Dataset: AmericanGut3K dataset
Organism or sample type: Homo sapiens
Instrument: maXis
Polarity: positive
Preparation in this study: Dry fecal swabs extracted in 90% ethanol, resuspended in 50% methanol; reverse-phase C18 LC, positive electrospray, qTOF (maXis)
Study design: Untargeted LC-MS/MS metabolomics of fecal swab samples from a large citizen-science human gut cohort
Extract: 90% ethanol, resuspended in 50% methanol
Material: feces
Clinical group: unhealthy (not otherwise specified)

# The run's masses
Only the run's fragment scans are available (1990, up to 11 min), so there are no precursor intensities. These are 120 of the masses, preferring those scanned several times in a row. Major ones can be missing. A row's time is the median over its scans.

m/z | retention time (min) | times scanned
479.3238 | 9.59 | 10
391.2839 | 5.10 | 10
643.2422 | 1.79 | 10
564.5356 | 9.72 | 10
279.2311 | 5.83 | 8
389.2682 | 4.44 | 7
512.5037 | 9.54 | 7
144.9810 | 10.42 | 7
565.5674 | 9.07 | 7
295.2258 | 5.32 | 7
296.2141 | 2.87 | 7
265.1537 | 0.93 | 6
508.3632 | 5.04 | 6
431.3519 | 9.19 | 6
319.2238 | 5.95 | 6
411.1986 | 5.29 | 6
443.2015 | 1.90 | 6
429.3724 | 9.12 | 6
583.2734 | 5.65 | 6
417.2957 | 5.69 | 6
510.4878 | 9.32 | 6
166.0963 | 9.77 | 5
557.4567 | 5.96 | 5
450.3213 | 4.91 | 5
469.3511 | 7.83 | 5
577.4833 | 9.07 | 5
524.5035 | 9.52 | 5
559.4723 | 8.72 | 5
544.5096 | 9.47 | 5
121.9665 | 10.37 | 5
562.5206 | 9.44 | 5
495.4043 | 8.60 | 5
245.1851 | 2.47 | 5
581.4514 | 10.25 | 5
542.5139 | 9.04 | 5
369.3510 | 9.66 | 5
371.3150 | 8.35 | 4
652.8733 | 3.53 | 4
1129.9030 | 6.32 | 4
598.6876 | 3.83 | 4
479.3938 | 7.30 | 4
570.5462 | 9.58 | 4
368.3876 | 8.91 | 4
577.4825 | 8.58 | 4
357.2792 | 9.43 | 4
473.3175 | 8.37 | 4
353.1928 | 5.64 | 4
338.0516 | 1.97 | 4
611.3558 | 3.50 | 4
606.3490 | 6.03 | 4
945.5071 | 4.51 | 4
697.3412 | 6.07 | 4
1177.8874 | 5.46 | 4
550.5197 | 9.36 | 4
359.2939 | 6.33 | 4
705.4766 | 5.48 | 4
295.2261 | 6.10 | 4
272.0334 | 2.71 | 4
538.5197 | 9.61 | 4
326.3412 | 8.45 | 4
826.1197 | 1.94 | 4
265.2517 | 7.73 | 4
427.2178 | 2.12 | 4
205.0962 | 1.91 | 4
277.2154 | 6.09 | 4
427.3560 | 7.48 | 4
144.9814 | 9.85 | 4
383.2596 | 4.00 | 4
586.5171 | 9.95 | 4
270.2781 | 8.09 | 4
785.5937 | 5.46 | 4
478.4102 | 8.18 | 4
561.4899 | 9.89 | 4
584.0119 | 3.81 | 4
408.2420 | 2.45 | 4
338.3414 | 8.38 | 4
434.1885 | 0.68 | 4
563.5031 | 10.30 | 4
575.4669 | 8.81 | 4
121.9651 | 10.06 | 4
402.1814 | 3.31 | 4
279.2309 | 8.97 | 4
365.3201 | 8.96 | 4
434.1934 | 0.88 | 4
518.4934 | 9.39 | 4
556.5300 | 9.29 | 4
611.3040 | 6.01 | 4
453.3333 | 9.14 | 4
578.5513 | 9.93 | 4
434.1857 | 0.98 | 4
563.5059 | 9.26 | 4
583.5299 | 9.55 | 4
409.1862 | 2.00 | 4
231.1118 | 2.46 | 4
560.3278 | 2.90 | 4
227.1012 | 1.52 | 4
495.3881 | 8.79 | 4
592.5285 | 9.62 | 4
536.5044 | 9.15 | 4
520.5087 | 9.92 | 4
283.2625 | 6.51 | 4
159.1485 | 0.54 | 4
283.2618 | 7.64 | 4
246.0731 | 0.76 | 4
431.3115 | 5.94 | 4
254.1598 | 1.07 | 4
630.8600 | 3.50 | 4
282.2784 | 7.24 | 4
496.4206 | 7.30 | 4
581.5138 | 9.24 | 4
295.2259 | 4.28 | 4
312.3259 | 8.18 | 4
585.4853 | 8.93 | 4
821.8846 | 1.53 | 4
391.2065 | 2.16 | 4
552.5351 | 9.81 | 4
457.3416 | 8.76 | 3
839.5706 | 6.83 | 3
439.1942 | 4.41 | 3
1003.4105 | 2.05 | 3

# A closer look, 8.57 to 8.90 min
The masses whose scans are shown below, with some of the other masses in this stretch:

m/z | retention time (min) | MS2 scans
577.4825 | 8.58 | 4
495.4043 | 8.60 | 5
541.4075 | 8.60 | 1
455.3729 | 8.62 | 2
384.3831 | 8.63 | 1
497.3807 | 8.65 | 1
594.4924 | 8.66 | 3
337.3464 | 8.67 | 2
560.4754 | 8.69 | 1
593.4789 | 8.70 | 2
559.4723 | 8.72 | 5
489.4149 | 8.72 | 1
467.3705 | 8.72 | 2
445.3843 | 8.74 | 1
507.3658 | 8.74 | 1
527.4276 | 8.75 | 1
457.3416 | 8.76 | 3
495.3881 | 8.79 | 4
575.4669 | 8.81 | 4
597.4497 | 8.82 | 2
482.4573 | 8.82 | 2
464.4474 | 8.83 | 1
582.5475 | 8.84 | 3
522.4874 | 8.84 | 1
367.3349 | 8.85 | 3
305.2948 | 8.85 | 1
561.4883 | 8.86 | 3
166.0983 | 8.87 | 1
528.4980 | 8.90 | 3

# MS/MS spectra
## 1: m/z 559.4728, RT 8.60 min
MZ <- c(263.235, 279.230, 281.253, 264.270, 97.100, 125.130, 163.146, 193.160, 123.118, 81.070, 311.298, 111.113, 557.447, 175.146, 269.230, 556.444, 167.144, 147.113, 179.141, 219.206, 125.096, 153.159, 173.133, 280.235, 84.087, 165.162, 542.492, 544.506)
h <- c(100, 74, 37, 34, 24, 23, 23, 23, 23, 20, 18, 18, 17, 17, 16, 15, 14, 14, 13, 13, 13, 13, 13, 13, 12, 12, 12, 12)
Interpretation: Ion formula probably C36H63O4+. This scan alone may not settle the call.

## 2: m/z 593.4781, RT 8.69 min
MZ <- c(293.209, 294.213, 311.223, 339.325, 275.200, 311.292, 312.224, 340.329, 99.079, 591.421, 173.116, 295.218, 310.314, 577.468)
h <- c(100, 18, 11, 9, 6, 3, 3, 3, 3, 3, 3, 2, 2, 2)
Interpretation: Ion formula probably C36H65O6+.
Fragment ions: 339.325 C22H43O2+; 293.209 C18H29O3+; 275.200 C18H27O2+

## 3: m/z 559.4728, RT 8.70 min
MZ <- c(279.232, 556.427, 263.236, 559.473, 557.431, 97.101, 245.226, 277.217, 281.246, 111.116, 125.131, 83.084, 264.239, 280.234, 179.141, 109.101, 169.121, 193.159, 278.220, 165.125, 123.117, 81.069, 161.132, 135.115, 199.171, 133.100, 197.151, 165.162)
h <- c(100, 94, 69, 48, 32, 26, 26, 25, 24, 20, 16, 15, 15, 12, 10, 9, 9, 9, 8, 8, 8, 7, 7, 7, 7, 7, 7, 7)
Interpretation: Ion formula probably C36H63O4+.
Fragment ions: 559.473 C36H63O4+ (precursor); 281.246 C18H33O2+; 279.232 C18H31O2+; 277.217 C18H29O2+; 263.236 C18H31O+; 245.226 C18H29+; 193.159 C13H21O+; 179.141 C12H19O+; 169.121 C10H17O2+; 165.162 C12H21+; 161.132 C12H17+; 133.100 C10H13+; 125.131 C9H17+; 123.117 C9H15+; 111.116 C8H15+; 109.101 C8H13+; 97.101 C7H13+; 83.084 C6H11+; 81.069 C6H9+

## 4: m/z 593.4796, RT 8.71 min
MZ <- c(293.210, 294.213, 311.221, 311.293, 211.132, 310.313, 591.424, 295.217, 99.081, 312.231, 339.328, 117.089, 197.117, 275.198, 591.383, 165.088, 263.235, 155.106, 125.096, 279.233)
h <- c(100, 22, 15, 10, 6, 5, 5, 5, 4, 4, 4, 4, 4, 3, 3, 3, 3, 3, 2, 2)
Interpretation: Ion formula probably C36H65O6+.
Fragment ions: 311.293 C20H39O2+; 311.221 C18H31O4+; 293.210 C18H29O3+; 211.132 C12H19O3+; 99.081 C6H11O+

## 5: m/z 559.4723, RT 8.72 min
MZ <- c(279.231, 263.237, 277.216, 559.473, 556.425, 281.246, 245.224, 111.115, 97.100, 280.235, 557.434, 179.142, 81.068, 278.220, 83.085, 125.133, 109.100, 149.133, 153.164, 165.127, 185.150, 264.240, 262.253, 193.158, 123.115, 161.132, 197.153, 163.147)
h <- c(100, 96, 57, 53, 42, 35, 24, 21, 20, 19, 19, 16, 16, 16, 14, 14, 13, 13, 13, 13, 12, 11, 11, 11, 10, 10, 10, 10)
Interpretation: Ion formula probably C36H63O4+.
Fragment ions: 559.473 C36H63O4+ (precursor); 281.246 C18H33O2+; 279.231 C18H31O2+; 277.216 C18H29O2+; 263.237 C18H31O+; 245.224 C18H29+; 197.153 C12H21O2+; 193.158 C13H21O+; 179.142 C12H19O+; 165.127 C11H17O+; 163.147 C12H19+; 161.132 C12H17+; 153.164 C11H21+; 149.133 C11H17+; 125.133 C9H17+; 123.115 C9H15+; 111.115 C8H15+; 109.100 C8H13+; 97.100 C7H13+; 83.085 C6H11+; 81.068 C6H9+

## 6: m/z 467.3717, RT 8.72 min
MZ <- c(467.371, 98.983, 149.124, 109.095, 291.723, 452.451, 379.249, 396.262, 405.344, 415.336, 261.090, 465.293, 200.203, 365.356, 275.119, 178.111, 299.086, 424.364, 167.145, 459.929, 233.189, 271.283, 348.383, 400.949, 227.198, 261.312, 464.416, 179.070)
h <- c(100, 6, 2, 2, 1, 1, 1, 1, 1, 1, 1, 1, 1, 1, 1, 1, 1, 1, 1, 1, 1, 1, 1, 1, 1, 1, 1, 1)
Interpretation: Ion formula probably C26H52NaO5+. Another ion of the same compound would help confirm this.

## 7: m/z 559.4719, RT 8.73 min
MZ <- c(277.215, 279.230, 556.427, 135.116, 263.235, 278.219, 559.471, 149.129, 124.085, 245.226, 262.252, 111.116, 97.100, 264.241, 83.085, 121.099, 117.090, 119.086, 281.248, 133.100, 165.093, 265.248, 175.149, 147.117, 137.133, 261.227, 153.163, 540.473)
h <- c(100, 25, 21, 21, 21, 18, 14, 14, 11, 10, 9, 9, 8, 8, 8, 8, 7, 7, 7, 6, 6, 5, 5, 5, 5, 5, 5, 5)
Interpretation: Ion formula probably C36H63O4+.
Fragment ions: 281.248 C18H33O2+; 279.230 C18H31O2+; 277.215 C18H29O2+; 263.235 C18H31O+; 245.226 C18H29+; 175.149 C13H19+; 153.163 C11H21+; 147.117 C11H15+; 135.116 C10H15+; 133.100 C10H13+; 121.099 C9H13+; 117.090 C6H13O2+; 111.116 C8H15+; 97.100 C7H13+; 83.085 C6H11+

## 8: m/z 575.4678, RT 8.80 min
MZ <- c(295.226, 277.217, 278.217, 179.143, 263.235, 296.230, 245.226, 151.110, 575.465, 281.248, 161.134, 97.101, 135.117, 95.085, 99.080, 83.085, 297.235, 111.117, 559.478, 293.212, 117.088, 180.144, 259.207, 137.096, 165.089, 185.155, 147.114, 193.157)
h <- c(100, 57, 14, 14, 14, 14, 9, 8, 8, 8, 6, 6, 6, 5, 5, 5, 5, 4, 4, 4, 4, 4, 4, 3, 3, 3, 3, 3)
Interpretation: Ion formula probably C36H63O5+.
Fragment ions: 575.465 C36H63O5+ (precursor); 295.226 C18H31O3+; 281.248 C18H33O2+; 277.217 C18H29O2+; 263.235 C18H31O+; 245.226 C18H29+; 179.143 C12H19O+; 151.110 C10H15O+; 135.117 C10H15+; 111.117 C8H15+; 99.080 C6H11O+; 97.101 C7H13+; 95.085 C7H11+; 83.085 C6H11+

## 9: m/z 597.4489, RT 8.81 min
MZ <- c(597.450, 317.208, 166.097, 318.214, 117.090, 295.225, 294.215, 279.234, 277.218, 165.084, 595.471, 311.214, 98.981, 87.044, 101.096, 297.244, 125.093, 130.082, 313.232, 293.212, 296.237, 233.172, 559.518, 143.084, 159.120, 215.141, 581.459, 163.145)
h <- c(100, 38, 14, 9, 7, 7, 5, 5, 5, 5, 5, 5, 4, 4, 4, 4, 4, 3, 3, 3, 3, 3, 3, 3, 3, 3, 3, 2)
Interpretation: Ion formula probably C36H62NaO5+. Another ion of the same compound would help confirm this.
Fragment ions: 597.450 C36H62NaO5+ (precursor); 313.232 C16H34NaO4+; 233.172 C12H25O4+; 143.084 C11H11+; 125.093 C6H14NaO+; 117.090 C6H13O2+; 101.096 C6H13O+; 87.044 C4H7O2+

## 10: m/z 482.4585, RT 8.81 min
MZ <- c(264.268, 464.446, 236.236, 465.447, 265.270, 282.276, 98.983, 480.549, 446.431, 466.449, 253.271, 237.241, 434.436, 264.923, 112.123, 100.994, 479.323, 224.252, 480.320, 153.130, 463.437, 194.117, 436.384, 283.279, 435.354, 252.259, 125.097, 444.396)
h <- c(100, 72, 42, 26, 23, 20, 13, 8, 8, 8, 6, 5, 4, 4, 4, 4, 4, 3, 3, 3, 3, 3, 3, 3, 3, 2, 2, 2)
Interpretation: Lipid: Cer 30:1;O2 (C30H59NO3, [M+H]+).
Fragment ions: 464.446 C30H58NO2+ (H2O lost); 446.431 C30H56NO+ (2 H2O lost); 434.436 C29H56NO+ (CH4O2 lost); 282.276 C18H36NO+; 264.268 C18H34N+; 236.236 C16H30N+

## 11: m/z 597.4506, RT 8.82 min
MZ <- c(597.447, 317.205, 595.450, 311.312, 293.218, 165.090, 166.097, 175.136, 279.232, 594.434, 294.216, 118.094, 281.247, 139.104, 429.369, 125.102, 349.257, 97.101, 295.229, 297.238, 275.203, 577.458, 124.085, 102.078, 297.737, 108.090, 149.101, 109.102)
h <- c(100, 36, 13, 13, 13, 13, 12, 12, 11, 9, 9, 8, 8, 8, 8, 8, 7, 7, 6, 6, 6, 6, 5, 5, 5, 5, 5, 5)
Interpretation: Ion formula probably C36H62NaO5+. Another ion of the same compound would help confirm this.

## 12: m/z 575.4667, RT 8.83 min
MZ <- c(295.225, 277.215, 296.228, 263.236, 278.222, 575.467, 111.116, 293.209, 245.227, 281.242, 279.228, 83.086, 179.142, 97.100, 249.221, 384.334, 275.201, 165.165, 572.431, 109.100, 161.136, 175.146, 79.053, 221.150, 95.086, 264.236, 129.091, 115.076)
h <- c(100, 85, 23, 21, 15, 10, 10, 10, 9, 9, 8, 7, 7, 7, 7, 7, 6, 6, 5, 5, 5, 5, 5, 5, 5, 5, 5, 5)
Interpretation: Ion formula probably C36H63O5+.
Fragment ions: 575.467 C36H63O5+ (precursor); 295.225 C18H31O3+; 293.209 C18H29O3+; 277.215 C18H29O2+; 275.201 C18H27O2+; 263.236 C18H31O+; 249.221 C17H29O+; 245.227 C18H29+; 221.150 C14H21O2+; 179.142 C12H19O+; 175.146 C13H19+; 129.091 C7H13O2+; 115.076 C6H11O2+; 111.116 C8H15+; 109.100 C8H13+; 97.100 C7H13+; 95.086 C7H11+; 83.086 C6H11+; 79.053 C6H7+

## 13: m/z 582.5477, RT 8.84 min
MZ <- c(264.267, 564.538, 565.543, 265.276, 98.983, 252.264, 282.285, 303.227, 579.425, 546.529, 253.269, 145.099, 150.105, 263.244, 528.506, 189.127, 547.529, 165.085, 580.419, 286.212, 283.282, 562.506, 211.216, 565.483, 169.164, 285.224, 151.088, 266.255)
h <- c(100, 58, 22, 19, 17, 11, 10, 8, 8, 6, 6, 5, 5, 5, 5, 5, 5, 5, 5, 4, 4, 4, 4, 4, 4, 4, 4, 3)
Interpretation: Tentatively the lipid Cer 36:1;O3 (C36H71NO4, [M+H]+). This scan alone may not settle the call.
Fragment ions: 264.267 C18H34N+; 189.127 C13H17O+

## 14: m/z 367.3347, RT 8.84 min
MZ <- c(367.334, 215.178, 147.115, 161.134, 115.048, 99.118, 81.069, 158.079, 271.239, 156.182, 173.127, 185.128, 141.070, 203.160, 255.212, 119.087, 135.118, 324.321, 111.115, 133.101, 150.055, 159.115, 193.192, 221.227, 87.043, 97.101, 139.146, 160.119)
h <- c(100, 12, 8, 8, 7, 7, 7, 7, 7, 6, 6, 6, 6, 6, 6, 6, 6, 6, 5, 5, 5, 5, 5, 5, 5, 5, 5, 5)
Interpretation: Ion formula probably C27H43+. This scan alone may not settle the call.

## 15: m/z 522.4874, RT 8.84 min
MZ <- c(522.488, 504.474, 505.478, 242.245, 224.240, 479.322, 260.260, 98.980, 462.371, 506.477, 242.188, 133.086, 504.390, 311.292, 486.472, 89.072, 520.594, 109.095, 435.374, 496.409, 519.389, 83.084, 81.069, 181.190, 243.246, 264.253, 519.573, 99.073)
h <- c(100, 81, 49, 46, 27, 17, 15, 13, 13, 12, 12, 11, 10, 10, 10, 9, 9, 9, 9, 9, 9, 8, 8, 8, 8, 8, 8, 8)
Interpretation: Ion formula probably C33H64NO3+.
Fragment ions: 522.488 C33H64NO3+ (precursor); 504.474 C33H62NO2+ (H2O lost); 311.292 C20H39O2+; 242.245 C15H32NO+; 242.188 C17H24N+; 83.084 C6H11+; 81.069 C6H9+

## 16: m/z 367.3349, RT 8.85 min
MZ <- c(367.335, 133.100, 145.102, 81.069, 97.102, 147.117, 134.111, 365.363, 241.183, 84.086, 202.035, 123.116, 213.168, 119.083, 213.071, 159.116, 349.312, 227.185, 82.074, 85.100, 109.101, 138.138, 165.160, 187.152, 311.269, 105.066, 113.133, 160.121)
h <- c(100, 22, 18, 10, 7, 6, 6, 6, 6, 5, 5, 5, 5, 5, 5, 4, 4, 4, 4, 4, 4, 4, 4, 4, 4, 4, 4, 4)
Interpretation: Ion formula probably C27H43+.

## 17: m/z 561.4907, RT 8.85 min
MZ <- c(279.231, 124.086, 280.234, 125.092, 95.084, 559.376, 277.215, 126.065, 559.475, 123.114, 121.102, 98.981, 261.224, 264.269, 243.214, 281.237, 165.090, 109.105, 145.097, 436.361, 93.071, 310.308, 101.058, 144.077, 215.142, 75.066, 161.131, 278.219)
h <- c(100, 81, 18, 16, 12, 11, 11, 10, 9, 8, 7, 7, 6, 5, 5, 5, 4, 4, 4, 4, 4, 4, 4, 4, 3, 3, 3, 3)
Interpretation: Ion formula probably C36H65O4+.
Fragment ions: 279.231 C18H31O2+; 277.215 C18H29O2+; 165.090 C10H13O2+; 95.084 C7H11+

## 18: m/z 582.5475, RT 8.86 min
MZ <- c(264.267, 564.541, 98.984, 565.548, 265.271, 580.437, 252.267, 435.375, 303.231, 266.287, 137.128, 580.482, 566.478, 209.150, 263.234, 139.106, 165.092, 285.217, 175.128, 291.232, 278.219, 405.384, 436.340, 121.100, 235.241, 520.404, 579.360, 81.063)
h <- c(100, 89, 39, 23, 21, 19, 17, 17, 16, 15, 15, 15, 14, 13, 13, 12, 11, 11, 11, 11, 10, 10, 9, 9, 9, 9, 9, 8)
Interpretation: Probably Cer 36:1;O3, C36H71NO4, as [M+H]+.

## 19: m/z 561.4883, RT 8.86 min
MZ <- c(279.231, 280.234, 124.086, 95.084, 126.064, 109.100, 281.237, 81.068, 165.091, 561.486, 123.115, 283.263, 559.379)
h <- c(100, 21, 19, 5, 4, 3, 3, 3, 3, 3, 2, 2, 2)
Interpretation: Ion formula probably C36H65O4+.
Fragment ions: 561.486 C36H65O4+ (precursor); 279.231 C18H31O2+; 95.084 C7H11+

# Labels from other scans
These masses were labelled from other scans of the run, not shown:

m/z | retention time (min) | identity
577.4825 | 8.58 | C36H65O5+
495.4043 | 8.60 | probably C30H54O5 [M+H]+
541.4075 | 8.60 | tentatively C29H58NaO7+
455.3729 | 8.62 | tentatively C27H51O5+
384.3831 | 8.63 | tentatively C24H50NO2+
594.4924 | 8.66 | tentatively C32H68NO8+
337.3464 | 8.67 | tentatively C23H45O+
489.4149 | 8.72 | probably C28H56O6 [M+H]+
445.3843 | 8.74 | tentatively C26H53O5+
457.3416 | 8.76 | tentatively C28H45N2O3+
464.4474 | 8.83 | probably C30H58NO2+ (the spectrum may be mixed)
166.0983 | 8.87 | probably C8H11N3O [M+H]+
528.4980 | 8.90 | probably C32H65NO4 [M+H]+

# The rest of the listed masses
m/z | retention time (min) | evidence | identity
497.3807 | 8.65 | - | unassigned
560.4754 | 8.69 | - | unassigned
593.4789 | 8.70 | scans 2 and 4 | tentatively C36H65O6+
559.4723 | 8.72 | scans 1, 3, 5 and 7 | tentatively C36H63O4+
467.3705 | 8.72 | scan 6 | tentatively C26H52NaO5+
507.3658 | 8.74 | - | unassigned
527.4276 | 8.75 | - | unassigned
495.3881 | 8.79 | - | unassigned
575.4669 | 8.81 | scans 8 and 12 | tentatively C36H63O5+
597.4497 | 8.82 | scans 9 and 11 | tentatively C36H62NaO5+
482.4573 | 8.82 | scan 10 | Cer 30:1;O2, C30H59NO3 [M+H]+
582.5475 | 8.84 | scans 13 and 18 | likely Cer 36:1;O3, C36H71NO4 [M+H]+
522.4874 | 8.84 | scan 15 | tentatively C33H64NO3+
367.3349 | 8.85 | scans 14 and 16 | tentatively C27H43+
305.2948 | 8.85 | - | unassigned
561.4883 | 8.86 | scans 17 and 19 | tentatively C36H65O4+